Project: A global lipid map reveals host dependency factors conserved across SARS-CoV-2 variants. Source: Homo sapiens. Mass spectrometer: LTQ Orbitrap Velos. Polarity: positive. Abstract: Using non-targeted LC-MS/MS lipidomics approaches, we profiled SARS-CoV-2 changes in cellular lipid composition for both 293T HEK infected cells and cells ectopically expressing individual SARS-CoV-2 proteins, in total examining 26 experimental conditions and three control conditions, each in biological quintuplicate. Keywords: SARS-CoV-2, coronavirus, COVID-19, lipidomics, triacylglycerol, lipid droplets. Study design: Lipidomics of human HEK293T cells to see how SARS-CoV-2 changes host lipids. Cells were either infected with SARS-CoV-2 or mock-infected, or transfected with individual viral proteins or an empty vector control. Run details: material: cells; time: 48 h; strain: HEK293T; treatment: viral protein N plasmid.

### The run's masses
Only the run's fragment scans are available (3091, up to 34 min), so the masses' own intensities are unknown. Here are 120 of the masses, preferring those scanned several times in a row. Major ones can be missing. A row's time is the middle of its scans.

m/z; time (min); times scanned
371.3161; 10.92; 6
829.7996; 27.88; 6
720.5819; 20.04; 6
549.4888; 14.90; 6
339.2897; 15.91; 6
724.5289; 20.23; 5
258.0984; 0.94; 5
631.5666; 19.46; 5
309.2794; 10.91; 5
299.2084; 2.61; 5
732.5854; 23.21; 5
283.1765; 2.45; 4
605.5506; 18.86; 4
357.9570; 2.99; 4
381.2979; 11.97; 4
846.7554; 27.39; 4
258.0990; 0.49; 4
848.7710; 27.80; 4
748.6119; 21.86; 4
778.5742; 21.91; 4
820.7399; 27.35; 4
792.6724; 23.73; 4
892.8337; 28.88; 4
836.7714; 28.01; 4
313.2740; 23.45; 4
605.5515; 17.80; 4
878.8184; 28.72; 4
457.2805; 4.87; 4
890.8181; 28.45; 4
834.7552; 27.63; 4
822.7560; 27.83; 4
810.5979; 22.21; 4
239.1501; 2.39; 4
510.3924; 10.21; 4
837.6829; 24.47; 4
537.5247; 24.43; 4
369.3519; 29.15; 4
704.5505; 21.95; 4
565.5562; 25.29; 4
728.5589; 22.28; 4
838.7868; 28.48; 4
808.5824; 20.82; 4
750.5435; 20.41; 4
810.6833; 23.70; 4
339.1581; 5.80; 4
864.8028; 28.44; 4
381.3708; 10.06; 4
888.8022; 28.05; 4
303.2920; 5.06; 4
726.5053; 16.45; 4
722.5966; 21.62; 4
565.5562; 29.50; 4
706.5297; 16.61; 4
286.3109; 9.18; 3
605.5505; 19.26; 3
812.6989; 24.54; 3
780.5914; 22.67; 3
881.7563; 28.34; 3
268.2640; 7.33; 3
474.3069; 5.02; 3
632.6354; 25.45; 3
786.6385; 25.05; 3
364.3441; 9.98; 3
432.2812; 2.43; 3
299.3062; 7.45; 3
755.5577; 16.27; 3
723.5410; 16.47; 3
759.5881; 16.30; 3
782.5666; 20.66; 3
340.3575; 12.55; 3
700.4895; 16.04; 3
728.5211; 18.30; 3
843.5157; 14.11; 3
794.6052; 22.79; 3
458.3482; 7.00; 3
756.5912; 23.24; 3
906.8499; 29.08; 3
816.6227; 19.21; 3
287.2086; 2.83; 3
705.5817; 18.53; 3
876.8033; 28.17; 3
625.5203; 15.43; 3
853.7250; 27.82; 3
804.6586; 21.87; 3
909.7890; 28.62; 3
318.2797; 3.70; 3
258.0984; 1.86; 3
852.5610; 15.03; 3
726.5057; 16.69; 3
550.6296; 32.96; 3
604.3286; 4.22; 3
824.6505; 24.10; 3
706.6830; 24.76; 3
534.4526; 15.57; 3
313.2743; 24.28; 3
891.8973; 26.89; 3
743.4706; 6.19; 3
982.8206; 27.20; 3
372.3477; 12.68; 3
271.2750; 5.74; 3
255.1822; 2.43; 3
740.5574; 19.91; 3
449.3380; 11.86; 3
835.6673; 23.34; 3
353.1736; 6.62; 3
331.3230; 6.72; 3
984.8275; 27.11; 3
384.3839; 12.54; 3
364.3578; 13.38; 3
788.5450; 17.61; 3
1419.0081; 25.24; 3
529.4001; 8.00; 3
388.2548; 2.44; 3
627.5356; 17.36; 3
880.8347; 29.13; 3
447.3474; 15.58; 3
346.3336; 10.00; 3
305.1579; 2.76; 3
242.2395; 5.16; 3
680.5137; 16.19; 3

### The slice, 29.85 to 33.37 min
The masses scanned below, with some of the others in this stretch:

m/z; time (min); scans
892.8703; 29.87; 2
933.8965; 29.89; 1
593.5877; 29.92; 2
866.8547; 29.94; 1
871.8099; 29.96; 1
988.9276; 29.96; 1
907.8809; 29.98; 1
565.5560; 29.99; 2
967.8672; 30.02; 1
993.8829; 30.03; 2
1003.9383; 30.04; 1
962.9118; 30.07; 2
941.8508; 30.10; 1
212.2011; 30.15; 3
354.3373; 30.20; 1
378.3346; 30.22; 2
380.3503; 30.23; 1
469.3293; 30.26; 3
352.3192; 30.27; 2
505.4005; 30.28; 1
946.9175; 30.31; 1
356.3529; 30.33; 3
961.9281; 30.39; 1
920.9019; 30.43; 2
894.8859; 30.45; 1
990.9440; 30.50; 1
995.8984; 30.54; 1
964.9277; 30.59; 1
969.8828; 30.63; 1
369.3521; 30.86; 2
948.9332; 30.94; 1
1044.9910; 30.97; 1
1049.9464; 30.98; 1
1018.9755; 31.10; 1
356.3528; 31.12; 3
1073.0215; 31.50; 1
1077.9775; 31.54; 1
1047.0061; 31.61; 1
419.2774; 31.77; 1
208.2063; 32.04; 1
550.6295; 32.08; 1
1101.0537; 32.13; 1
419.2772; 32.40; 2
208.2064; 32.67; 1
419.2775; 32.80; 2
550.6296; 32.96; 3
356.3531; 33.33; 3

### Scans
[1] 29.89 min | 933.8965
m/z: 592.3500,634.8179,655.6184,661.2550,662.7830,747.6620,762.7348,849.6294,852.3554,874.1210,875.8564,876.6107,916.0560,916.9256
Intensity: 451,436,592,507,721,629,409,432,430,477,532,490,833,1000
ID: Tentative composition C59H117N2O5+. Another ion of the same compound would help confirm this.

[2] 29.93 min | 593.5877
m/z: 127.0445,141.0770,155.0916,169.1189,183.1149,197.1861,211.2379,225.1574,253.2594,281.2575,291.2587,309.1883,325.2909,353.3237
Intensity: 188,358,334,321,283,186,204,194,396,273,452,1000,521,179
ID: Tentative composition C39H77O3+. A better scan would help confirm this. Some main peaks are unassigned, so the spectrum may be mixed.

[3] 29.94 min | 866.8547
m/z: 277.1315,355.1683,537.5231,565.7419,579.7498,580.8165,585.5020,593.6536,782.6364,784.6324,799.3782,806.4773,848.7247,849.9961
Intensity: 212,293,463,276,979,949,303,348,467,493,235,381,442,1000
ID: Tentative composition C55H112NO5+. A better scan would help confirm this.

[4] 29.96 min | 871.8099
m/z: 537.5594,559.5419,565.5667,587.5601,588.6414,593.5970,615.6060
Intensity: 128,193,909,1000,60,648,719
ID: Tentative composition C55H108NaO5+. Another ion of the same compound would help confirm this. (p = 0.67).
Peak assignments:
- 559.5419 = C36H72NaO2+
- 587.5601 = C36H75O5+
- 615.6060 = C40H80NaO2+

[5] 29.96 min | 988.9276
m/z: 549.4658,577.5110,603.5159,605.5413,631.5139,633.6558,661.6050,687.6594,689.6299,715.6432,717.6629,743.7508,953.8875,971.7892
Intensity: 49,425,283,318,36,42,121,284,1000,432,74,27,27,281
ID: Ion formula C63H122NO6+; adduct and structure open.

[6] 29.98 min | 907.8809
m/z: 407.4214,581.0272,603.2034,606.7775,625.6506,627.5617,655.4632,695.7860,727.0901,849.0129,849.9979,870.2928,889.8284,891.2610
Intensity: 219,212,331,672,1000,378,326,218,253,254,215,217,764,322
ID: Tentatively the lipid Cer 57:2;O4 (C57H111NO5, [M+NH4]+).

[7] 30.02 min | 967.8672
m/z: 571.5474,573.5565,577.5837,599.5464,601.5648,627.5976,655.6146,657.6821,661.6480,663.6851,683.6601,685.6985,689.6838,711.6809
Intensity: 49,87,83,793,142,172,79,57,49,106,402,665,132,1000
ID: Ion formula C61H116NaO6+; adduct and structure open. Another ion of the same compound would help confirm this.

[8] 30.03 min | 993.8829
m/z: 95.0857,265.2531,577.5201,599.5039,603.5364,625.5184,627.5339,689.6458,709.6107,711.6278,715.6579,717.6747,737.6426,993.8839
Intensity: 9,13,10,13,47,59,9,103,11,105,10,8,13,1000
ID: Tentative composition C63H118NaO6+.
Peak assignments:
- 95.0857 = C7H11+
- 265.2531 = C18H33O+
- 577.5201 = C37H69O4+
- 599.5039 = C39H67O4+
- 603.5364 = C39H71O4+
- 625.5184 = C39H70NaO4+
- 689.6458 = C45H85O4+
- 709.6107 = C45H82NaO4+
- 715.6579 = C45H88NaO4+
- 737.6426 = C47H86NaO4+
- 993.8839 = C63H118NaO6+ precursor

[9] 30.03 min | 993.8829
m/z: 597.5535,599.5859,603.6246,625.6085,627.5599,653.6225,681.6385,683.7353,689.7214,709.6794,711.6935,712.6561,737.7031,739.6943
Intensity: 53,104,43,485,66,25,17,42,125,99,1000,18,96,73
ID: Ion formula C63H118NaO6+; adduct and structure open. A better scan would help confirm this.

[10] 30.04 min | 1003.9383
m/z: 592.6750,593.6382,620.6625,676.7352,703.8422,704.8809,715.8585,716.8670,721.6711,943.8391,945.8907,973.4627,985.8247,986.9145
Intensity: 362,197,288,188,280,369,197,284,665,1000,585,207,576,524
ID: Tentative composition C63H123N2O6+. Another ion of the same compound would help confirm this.

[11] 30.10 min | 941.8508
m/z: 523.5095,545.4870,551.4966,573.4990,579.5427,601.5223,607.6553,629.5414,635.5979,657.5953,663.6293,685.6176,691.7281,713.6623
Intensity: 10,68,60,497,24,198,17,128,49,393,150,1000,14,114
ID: Ion formula C59H114NaO6+; adduct and structure open. A better scan would help confirm this.

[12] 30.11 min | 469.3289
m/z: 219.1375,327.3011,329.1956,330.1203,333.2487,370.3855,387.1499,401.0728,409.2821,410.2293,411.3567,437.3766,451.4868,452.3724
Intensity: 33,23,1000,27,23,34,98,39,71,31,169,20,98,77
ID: Tentative composition C28H46NaO4+. A better scan would help confirm this. Some main peaks are unassigned, so the spectrum may be mixed.

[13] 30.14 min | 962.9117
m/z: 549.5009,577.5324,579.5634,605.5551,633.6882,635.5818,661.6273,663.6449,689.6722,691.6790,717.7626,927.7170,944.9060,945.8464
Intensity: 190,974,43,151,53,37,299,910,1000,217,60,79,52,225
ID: Tentative composition C61H120NO6+. A better scan would help confirm this.

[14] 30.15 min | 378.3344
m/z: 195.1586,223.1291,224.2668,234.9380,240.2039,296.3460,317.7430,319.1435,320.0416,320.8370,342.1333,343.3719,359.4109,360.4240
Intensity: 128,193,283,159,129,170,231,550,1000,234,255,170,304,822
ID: Tentative composition C22H45NNaO2+. Another ion of the same compound would help confirm this. Some main peaks are unassigned, so the spectrum may be mixed.

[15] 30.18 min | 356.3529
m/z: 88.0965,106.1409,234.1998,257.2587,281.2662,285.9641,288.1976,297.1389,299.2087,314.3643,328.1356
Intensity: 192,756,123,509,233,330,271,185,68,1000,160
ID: Tentative composition C22H46NO2+. Some main peaks are unassigned, so the spectrum may be mixed.

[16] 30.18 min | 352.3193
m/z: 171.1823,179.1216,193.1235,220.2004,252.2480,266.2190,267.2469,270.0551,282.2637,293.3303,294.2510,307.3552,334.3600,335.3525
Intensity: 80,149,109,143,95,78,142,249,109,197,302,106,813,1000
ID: Tentative composition C20H43NNaO2+. Another ion of the same compound would help confirm this. Some main peaks are unassigned, so the spectrum may be mixed.

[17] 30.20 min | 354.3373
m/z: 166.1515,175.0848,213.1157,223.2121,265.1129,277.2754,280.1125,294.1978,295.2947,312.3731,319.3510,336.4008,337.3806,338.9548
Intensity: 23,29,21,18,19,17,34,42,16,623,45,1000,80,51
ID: Tentative composition C22H44NO2+. A better scan would help confirm this. Some main peaks are unassigned, so the spectrum may be mixed.

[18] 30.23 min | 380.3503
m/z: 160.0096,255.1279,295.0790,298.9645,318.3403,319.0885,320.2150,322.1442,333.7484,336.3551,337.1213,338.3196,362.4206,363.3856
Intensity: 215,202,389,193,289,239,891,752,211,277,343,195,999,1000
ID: Ion formula C22H47NNaO2+; adduct and structure open. Another ion of the same compound would help confirm this. Some main peaks are unassigned, so the spectrum may be mixed.

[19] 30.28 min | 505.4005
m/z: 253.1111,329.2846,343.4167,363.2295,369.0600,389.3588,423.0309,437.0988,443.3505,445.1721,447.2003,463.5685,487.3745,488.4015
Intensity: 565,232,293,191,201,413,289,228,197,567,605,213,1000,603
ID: Tentative composition C30H53N2O4+. A better scan would help confirm this. Some main peaks are unassigned, so the spectrum may be mixed.

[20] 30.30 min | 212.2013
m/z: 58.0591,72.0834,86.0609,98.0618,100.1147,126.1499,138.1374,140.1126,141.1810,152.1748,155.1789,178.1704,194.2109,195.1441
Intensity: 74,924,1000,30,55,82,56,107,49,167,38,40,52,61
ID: Tentative composition C13H26NO+. A better scan would help confirm this. Some main peaks are unassigned, so the spectrum may be mixed.

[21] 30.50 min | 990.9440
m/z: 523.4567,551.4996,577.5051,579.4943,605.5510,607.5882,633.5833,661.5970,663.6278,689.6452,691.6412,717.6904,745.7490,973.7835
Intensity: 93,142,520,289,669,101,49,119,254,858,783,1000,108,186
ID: Level 3: TG 60:1 | C63H120O6 | [M+NH4]+. Only the total of carbons and double bonds is known.
Peak assignments:
- 605.5510 = C39H73O4+
- 633.5833 = C41H77O4+
- 663.6278 = C43H83O4+
- 689.6452 = C45H85O4+

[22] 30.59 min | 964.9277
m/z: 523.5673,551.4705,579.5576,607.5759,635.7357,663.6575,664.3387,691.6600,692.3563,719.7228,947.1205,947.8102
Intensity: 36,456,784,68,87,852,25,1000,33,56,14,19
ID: Ion formula C61H122NO6+; adduct and structure open. (p = 1.00). Likely class: Glycerolipids.
Peak assignments:
- 691.6600 = C45H87O4+

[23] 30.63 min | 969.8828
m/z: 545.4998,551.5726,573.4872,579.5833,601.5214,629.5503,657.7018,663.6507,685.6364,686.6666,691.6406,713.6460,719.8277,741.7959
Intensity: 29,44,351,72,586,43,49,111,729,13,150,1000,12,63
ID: Ion formula C61H118NaO6+; adduct and structure open. Another ion of the same compound would help confirm this.

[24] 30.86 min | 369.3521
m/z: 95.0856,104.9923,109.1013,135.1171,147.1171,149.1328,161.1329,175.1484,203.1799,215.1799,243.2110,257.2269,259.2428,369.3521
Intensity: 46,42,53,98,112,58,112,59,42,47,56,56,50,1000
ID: Ion formula C27H45+; adduct and structure open. (p = 1.00). Likely class: Steroids and steroid derivatives.
Peak assignments:
- 95.0856 = C7H11+
- 109.1013 = C8H13+
- 135.1171 = C10H15+
- 147.1171 = C11H15+
- 149.1328 = C11H17+
- 161.1329 = C12H17+
- 175.1484 = C13H19+
- 203.1799 = C15H23+
- 215.1799 = C16H23+
- 243.2110 = C18H27+
- 257.2269 = C19H29+
- 259.2428 = C19H31+
- 369.3521 = C27H45+ precursor

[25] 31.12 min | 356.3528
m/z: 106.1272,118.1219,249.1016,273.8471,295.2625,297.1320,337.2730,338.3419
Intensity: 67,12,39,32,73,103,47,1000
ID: Ion formula C22H46NO2+; adduct and structure open. (p = 0.99).
Peak assignments:
- 338.3419 = C22H44NO+

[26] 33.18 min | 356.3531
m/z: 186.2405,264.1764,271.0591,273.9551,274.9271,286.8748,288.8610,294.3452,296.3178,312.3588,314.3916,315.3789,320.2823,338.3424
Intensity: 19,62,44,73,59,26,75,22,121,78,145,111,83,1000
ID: Ion formula C22H46NO2+; adduct and structure open. (p = 0.94).
Peak assignments:
- 338.3424 = C22H44NO+

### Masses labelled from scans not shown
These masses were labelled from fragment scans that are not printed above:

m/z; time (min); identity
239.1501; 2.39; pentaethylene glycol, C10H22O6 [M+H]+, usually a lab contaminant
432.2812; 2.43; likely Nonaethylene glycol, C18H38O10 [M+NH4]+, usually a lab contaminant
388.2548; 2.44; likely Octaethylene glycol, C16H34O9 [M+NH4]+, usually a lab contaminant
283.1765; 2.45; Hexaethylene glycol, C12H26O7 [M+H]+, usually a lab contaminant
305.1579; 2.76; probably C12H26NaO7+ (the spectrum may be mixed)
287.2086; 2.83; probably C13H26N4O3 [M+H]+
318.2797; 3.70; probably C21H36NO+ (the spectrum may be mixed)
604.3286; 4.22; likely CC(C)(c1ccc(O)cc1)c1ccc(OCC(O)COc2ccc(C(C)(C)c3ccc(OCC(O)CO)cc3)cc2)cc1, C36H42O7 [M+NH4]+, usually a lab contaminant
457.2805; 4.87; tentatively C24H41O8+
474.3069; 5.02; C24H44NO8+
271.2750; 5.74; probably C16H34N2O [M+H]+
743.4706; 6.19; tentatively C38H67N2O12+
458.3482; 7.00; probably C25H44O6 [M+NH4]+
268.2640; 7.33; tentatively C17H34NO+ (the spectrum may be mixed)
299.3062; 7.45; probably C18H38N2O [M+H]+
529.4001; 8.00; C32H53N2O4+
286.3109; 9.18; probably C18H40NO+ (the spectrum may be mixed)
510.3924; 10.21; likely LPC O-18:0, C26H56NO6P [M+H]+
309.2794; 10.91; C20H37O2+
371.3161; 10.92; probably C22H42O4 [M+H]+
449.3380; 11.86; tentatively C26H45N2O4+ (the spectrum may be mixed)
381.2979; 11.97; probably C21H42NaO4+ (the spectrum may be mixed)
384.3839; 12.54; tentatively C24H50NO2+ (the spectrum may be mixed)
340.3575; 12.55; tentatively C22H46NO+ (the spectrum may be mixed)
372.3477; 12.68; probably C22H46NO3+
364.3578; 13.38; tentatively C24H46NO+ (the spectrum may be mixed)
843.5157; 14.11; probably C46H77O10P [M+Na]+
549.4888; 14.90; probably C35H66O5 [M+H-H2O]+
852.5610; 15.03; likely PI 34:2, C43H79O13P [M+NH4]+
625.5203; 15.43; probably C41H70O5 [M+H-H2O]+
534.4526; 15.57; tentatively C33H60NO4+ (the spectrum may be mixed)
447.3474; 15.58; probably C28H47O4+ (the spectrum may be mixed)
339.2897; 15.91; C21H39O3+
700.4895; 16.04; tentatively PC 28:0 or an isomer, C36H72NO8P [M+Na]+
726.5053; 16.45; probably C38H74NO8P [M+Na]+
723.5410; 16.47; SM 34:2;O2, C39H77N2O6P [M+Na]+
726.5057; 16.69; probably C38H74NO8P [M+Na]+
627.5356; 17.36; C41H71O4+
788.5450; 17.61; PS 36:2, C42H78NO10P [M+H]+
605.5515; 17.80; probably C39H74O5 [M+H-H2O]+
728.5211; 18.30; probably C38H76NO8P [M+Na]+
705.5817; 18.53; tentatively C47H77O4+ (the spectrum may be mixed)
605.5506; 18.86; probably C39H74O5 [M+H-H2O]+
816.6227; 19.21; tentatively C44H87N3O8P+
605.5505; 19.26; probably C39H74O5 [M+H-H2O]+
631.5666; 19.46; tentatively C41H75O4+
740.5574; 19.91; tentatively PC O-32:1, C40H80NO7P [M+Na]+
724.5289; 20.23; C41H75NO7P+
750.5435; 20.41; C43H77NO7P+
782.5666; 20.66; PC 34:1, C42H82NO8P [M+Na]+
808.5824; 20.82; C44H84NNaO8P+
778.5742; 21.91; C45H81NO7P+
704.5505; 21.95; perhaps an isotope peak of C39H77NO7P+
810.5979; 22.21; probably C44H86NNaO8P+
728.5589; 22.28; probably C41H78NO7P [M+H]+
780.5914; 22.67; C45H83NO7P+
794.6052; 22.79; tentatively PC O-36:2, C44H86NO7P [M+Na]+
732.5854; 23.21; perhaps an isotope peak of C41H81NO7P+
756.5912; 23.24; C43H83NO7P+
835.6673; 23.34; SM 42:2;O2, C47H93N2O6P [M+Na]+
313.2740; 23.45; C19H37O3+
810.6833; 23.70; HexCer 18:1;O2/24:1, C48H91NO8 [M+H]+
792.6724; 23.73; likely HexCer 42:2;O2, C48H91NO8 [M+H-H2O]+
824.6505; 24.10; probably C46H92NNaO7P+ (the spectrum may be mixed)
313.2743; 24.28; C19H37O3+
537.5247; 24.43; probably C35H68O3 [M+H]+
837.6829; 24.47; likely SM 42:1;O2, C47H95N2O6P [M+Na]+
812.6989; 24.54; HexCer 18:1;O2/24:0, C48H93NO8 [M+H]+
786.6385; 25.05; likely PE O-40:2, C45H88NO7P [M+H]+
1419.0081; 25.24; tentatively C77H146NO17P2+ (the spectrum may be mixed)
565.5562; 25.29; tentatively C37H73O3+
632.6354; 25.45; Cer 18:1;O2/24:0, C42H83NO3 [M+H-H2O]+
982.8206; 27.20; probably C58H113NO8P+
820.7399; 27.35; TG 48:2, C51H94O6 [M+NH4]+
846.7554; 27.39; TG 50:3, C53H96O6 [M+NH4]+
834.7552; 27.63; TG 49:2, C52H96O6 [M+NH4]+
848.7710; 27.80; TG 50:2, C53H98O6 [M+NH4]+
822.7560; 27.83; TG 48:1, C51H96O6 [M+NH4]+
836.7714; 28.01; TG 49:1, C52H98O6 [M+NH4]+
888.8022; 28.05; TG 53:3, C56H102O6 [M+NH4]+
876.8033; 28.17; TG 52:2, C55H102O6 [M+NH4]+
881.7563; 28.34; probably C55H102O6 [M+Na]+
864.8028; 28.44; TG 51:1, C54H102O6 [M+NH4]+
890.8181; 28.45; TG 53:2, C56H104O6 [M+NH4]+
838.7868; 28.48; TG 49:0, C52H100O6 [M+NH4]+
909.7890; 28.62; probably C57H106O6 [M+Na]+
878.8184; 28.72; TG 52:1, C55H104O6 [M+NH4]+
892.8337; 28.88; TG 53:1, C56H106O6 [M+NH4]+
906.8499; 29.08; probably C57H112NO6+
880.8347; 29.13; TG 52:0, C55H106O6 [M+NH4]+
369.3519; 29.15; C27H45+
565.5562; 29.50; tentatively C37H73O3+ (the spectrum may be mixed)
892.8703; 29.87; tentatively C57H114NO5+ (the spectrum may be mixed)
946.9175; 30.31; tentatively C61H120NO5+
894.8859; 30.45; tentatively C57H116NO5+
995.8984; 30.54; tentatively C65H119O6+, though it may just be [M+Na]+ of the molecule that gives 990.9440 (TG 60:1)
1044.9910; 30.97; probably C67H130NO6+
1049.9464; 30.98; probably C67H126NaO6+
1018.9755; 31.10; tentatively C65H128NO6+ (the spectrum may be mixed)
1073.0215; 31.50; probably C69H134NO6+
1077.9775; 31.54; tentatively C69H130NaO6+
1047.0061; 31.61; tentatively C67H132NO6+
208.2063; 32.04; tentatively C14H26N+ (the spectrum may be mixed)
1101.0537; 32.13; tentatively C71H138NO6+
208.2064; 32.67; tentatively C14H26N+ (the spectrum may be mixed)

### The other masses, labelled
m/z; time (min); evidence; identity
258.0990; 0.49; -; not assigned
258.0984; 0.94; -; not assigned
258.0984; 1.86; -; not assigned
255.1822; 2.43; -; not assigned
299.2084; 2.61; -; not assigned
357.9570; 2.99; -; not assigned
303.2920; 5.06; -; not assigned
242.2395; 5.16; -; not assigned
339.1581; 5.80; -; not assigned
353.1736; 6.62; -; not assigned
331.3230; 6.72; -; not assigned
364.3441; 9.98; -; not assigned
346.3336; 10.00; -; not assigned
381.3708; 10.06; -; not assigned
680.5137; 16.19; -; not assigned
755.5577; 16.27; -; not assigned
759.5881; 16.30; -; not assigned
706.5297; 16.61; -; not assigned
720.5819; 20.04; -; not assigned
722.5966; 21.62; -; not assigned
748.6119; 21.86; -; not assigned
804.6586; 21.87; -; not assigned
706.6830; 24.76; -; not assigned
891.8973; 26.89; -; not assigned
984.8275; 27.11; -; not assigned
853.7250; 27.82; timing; probably [M+Na]+ of the molecule that gives 848.7710 (TG 50:2)
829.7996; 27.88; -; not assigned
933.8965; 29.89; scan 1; tentatively C59H117N2O5+
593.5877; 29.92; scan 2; tentatively C39H77O3+ (the spectrum may be mixed)
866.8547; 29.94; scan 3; tentatively C55H112NO5+
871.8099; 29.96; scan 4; tentatively C55H108NaO5+
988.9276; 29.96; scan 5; probably C63H122NO6+
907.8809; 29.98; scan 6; tentatively Cer 57:2;O4, C57H111NO5 [M+NH4]+
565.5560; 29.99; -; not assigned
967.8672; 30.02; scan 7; probably C61H116NaO6+
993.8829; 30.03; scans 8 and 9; tentatively C63H118NaO6+
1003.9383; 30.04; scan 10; tentatively C63H123N2O6+
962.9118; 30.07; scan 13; tentatively C61H120NO6+
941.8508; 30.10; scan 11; probably C59H114NaO6+
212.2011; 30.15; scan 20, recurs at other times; tentatively C13H26NO+ (the spectrum may be mixed) (perhaps background, or a peak's tail)
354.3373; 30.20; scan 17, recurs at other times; tentatively C22H44NO2+ (the spectrum may be mixed) (perhaps background, or a peak's tail)
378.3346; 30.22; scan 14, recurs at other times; tentatively C22H45NNaO2+ (the spectrum may be mixed) (perhaps background, or a peak's tail)
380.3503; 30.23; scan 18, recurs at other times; probably C22H47NNaO2+ (the spectrum may be mixed) (perhaps background, or a peak's tail)
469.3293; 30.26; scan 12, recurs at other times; tentatively C28H46NaO4+ (the spectrum may be mixed) (perhaps background, or a peak's tail)
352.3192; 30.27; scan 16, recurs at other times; tentatively C20H43NNaO2+ (the spectrum may be mixed) (perhaps background, or a peak's tail)
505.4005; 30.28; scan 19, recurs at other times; tentatively C30H53N2O4+ (the spectrum may be mixed) (perhaps background, or a peak's tail)
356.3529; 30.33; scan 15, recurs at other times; tentatively C22H46NO2+ (the spectrum may be mixed) (perhaps background, or a peak's tail)
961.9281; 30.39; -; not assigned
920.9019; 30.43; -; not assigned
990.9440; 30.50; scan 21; TG 60:1, C63H120O6 [M+NH4]+
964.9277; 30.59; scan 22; C61H122NO6+
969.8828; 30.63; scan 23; probably C61H118NaO6+
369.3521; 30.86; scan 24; C27H45+
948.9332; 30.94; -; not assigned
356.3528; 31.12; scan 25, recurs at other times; C22H46NO2+ (perhaps background, or a peak's tail)
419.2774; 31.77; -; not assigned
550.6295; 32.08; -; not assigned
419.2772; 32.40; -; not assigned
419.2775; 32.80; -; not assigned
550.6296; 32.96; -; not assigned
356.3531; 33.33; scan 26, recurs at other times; C22H46NO2+ (perhaps background, or a peak's tail)

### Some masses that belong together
- At 27.80 min, 2 masses probably come from one molecule, TG 50:2 (C53H98O6): 848.7710 [M+NH4]+ and 853.7250 [M+Na]+.